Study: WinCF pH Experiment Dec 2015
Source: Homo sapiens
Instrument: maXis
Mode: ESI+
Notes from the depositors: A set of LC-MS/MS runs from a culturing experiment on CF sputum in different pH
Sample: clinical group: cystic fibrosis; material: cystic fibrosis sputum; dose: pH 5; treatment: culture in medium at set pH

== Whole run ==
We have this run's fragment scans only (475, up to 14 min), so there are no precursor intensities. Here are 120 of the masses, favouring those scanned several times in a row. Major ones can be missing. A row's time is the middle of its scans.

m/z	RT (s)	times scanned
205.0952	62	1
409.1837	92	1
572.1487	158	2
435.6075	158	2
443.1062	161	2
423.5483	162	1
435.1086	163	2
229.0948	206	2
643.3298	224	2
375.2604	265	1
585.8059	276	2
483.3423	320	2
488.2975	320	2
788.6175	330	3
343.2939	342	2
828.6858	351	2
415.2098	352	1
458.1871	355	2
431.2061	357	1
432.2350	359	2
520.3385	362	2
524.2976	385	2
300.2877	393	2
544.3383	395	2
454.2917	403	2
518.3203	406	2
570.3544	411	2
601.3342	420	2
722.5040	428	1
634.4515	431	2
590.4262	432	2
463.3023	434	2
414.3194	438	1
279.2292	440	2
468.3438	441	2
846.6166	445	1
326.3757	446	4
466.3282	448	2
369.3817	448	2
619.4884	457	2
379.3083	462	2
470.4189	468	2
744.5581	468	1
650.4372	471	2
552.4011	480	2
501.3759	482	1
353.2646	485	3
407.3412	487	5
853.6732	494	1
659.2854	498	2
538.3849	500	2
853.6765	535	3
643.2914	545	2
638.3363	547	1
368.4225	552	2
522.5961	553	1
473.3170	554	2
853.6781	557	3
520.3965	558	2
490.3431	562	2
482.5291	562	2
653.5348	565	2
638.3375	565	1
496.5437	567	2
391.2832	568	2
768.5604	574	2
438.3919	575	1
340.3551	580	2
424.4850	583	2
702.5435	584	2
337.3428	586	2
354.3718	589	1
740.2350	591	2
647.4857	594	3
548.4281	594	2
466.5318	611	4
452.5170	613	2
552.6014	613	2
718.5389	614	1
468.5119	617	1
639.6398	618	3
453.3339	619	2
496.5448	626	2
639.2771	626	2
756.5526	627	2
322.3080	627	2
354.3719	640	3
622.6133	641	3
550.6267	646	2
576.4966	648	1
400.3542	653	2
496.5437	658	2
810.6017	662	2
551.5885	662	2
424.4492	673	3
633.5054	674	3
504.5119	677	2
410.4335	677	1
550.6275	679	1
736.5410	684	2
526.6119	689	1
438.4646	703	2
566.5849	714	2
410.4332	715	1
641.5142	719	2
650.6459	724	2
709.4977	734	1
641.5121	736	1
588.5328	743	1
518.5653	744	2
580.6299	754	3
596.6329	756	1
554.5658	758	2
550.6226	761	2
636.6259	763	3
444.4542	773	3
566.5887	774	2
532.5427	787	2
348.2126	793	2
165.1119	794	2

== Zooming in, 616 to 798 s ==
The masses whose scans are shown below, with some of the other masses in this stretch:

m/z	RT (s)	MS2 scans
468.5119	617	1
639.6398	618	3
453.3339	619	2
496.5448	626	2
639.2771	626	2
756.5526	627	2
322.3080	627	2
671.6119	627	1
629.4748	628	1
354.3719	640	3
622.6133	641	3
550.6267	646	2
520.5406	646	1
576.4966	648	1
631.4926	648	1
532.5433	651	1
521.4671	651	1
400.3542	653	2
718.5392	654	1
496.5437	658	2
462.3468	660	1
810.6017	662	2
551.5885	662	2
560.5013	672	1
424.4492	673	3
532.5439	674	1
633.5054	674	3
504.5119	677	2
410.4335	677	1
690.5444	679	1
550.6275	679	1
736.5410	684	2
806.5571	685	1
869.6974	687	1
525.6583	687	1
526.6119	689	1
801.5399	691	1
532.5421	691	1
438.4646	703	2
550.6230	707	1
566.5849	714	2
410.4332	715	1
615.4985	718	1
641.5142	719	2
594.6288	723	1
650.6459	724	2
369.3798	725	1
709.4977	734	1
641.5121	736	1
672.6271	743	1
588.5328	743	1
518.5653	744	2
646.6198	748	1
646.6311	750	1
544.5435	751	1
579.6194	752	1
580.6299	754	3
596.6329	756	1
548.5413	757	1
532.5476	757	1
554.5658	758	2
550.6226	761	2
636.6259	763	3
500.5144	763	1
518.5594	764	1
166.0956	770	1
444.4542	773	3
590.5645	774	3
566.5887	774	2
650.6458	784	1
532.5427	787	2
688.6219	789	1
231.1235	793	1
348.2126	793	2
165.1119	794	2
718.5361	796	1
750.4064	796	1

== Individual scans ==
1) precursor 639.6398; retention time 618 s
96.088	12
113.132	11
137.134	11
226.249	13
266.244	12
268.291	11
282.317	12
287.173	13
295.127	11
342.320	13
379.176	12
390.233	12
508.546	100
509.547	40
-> Best ion formula, uncertain: C40H83N2O3+. Another ion of the same compound would help confirm this. Some main peaks are unassigned, so the spectrum may be mixed.

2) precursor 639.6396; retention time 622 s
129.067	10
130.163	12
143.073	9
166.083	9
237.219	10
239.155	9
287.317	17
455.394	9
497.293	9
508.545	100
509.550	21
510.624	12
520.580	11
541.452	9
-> Formula candidates: C40H83N2O3+, score 0.18.

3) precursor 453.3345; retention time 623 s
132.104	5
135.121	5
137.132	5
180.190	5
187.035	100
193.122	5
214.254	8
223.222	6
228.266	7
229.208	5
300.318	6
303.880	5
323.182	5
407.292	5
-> Best ion formula, uncertain: C30H45O3+.

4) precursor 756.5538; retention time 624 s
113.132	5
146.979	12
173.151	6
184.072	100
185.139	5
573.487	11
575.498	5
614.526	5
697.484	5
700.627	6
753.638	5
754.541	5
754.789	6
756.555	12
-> Ion C42H79NO8P+, likely [M+H]+ of C42H78NO8P; structure open. Likely class: Glycerophospholipids. This scan alone may not settle the call.
Annotated peaks:
  113.132 C8H17+
  573.487 C37H65O4+ (loss of C5H14NO4P)
  575.498 C37H67O4+ (loss of C5H12NO4P)
  614.526 C36H73NO4P+ (loss of C6H6O4)
  756.555 C42H79NO8P+ precursor

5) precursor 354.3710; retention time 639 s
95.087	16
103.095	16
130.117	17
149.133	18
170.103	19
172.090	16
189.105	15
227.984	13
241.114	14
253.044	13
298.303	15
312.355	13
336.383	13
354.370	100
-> Best ion formula, uncertain: C23H48NO+. This scan alone may not settle the call. Some main peaks are unassigned, so the spectrum may be mixed.

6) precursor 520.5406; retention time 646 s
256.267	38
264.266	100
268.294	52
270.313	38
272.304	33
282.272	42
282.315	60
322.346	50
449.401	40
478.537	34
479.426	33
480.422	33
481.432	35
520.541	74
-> Best ion formula, uncertain: C35H70NO+. Some main peaks are unassigned, so the spectrum may be mixed.

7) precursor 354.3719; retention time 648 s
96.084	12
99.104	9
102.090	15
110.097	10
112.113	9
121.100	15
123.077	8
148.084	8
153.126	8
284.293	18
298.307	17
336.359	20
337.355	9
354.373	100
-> Best ion formula, uncertain: C23H48NO+.

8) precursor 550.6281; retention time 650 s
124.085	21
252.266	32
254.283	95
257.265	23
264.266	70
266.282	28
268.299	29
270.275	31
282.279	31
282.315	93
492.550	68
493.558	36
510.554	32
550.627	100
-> Best ion formula, uncertain: C38H80N+. This scan alone may not settle the call.

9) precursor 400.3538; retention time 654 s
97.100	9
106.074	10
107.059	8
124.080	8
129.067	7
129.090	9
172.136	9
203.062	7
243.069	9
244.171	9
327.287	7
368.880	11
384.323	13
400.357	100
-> Best ion formula, uncertain: C27H46NO+. This scan alone may not settle the call.

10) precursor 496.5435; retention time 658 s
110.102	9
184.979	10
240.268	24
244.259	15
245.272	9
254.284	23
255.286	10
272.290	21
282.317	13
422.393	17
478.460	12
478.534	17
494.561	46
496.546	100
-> Neutral losses: H2O to 478.534.

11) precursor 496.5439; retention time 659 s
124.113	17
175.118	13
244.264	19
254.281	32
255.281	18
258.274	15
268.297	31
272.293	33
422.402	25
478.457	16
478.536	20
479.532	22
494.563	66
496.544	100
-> Neutral losses: H2O to 478.536. Small ions: 124.113 C8H14N+.

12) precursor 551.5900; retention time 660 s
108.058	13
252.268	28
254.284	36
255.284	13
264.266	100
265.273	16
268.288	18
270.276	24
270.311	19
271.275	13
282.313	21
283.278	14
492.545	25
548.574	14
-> Not annotated.

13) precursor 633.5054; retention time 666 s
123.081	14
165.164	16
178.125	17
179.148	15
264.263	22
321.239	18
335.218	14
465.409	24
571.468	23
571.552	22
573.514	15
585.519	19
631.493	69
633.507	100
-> Small ions: 123.081 C8H11O+.

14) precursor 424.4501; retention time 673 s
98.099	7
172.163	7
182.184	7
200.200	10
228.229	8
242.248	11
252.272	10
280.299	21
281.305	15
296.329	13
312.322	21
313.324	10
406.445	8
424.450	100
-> Best ion formula, uncertain: C28H58NO+. This scan alone may not settle the call.

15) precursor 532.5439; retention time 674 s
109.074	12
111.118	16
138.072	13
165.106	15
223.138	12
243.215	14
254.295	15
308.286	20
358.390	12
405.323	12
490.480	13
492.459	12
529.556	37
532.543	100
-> Best ion formula, uncertain: C34H71NNaO+. Another ion of the same compound would help confirm this. Some main peaks are unassigned, so the spectrum may be mixed.

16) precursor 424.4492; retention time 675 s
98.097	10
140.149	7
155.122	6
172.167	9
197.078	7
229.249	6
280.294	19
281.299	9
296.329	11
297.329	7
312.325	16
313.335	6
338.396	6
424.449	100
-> Best ion formula, uncertain: C28H58NO+. This scan alone may not settle the call.

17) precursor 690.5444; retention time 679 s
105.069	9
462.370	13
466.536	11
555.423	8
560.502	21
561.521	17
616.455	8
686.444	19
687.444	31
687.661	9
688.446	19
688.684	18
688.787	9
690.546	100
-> Small ions: 105.069 C8H9+.

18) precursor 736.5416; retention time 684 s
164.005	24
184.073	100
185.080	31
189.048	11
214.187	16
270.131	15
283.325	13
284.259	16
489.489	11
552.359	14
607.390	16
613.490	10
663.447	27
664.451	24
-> Tentatively the lipid PS O-33:0 (C39H78NO9P, [M+H]+). This scan alone may not settle the call.
Annotated peaks:
  185.080 C9H13O4+
  270.131 C13H20NO5+
  284.259 C17H34NO2+
  613.490 C36H70O5P+ (loss of C3H9NO4)
  664.451 C34H67NO9P+ (loss of C5H12)

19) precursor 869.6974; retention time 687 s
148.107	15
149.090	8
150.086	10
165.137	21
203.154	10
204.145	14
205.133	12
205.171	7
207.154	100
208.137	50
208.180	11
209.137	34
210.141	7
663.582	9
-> Small ions: 149.090 C5H13N2O3+, 148.107 C5H14N3O2+.

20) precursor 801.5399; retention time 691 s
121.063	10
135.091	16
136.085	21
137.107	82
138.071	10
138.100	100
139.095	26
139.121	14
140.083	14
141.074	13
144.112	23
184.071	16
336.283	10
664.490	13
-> Small ions: 137.107 C8H13N2+, 135.091 C8H11N2+.

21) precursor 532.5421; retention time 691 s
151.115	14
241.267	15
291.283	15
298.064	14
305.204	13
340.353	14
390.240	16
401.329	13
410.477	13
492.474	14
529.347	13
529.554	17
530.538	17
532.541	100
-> Best ion formula, uncertain: C34H71NNaO+. Another ion of the same compound would help confirm this. Some main peaks are unassigned, so the spectrum may be mixed.

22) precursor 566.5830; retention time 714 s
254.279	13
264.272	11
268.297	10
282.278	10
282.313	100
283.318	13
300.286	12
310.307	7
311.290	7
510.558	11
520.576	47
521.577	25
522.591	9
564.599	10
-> The ion is C37H76NO2+.
Annotated peaks:
  282.278 C18H36NO+
  282.313 C19H40N+
  510.558 C34H72NO+ (loss of C3H4O)
  520.576 C36H74N+ (loss of CH2O2)

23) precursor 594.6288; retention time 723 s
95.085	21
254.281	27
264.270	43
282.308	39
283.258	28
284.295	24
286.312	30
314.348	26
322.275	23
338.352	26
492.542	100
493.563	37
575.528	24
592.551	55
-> Small ions: 95.085 C7H11+.

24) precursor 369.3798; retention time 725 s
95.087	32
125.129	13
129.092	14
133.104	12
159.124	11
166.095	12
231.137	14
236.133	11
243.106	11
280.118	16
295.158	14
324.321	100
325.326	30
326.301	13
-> Small ions: 129.092 C7H13O2+.

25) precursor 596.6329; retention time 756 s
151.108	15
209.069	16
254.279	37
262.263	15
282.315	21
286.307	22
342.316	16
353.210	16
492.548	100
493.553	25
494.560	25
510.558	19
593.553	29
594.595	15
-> No annotation.

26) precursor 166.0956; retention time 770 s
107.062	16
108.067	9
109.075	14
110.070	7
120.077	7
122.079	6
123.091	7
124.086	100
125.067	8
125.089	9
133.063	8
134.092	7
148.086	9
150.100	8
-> Ion C8H12N3O+, likely [M+H]+ of C8H11N3O; structure open.
Annotated peaks:
  109.075 C6H9N2+ (loss of C2H3NO)
  110.070 C5H8N3+ (loss of C3H4O)
  123.091 C7H11N2+ (loss of HNCO)
  124.086 C6H10N3+ (loss of C2H2O)
  148.086 C8H10N3+ (loss of H2O)
Ranked candidates for C8H11N3O [M+H]+:
  0.18 N-(4,6-dimethylpyrimidin-2-yl)acetamide, CC(=O)Nc1nc(C)cc(C)n1
  0.82 not listed

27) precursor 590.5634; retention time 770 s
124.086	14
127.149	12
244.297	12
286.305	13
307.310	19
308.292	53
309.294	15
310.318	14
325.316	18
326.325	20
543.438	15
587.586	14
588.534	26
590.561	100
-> Small ions: 124.086 C6H10N3+.

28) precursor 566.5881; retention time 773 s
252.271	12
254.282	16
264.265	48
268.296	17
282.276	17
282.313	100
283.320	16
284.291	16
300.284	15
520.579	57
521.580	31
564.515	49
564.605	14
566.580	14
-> Best ion formula, uncertain: C37H76NO2+. This scan alone may not settle the call.

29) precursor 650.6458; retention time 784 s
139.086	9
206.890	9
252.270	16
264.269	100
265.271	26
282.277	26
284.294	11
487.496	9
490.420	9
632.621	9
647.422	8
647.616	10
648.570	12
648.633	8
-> Ion C42H84NO3+, likely [M+H]+ of C42H83NO3; structure open. This scan alone may not settle the call.
Annotated peaks:
  264.269 C18H34N+
  282.277 C18H36NO+
  284.294 C18H38NO+

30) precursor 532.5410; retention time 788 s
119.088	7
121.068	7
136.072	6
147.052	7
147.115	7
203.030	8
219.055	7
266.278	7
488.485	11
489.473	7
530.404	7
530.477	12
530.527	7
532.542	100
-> Best ion formula, uncertain: C34H71NNaO+. Another ion of the same compound would help confirm this.

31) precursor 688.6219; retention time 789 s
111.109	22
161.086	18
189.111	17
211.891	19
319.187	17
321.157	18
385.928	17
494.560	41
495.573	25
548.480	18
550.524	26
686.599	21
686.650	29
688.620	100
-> Best ion formula, uncertain: C42H83NNaO4+. Another ion of the same compound would help confirm this.

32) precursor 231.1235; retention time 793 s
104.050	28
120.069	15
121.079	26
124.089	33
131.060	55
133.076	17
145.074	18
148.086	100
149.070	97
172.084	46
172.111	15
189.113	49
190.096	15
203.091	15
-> Best ion formula, uncertain: C12H15N4O+. The call may need more than this one scan.
Annotated peaks:
  104.050 C7H6N+ (loss of C5H9N3O)
  131.060 C8H7N2+ (loss of C4H8N2O)
  133.076 C8H9N2+ (loss of C4H6N2O)
  148.086 C8H10N3+ (loss of C4H5NO)
  149.070 C8H9N2O+ (loss of C4H6N2)
  189.113 C10H13N4+ (loss of C2H2O)
  190.096 C10H12N3O+ (loss of C2H3N)
  203.091 C10H11N4O+ (loss of C2H4)

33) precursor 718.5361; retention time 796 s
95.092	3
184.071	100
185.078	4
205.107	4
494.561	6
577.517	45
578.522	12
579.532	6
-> The ion is C39H77NO8P+. This scan alone may not settle the call.

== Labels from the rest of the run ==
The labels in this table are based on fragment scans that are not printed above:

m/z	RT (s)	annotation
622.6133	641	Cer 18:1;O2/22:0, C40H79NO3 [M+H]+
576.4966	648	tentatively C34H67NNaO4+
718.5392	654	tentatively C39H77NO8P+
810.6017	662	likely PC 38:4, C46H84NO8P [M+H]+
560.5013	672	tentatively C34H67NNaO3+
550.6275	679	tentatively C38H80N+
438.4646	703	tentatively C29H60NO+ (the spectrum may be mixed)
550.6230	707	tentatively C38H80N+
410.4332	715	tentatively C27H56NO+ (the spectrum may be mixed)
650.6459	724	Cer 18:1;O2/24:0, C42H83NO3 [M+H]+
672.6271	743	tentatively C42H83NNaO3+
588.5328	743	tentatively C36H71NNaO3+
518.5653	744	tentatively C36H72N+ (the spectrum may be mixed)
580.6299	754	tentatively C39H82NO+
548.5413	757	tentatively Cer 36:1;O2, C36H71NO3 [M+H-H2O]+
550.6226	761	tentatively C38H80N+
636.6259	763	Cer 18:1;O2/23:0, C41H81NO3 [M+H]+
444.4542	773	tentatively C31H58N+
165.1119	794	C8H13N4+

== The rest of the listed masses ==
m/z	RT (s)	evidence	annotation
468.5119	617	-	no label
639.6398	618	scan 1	tentatively C40H83N2O3+ (the spectrum may be mixed)
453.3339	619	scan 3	tentatively C30H45O3+
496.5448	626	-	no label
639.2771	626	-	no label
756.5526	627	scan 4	probably C42H78NO8P [M+H]+
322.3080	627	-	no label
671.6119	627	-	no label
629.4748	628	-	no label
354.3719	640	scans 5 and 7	tentatively C23H48NO+ (the spectrum may be mixed)
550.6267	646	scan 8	tentatively C38H80N+
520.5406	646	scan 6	tentatively C35H70NO+ (the spectrum may be mixed)
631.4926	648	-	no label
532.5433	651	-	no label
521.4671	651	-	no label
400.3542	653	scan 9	tentatively C27H46NO+
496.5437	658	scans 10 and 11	no label
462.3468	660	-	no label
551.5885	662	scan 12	no label
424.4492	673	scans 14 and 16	tentatively C28H58NO+
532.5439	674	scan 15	tentatively C34H71NNaO+ (the spectrum may be mixed)
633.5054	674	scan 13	no label
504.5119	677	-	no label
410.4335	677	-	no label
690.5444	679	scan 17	no label
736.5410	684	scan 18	tentatively PS O-33:0, C39H78NO9P [M+H]+
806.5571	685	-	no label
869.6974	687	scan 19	no label
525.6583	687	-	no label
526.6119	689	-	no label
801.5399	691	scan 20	no label
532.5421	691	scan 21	tentatively C34H71NNaO+ (the spectrum may be mixed)
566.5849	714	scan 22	C37H76NO2+
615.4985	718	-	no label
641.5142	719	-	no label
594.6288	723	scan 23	no label
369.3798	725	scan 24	no label
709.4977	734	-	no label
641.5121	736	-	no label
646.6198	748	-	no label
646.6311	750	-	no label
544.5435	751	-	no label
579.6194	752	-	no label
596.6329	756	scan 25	no label
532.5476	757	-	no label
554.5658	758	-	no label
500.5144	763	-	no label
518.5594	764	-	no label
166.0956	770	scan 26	probably C8H11N3O [M+H]+
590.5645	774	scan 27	no label
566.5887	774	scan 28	tentatively C37H76NO2+
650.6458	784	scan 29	probably C42H83NO3 [M+H]+
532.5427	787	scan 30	tentatively C34H71NNaO+
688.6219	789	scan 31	tentatively C42H83NNaO4+
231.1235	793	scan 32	tentatively C12H15N4O+
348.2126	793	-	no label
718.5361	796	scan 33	probably C39H77NO8P+
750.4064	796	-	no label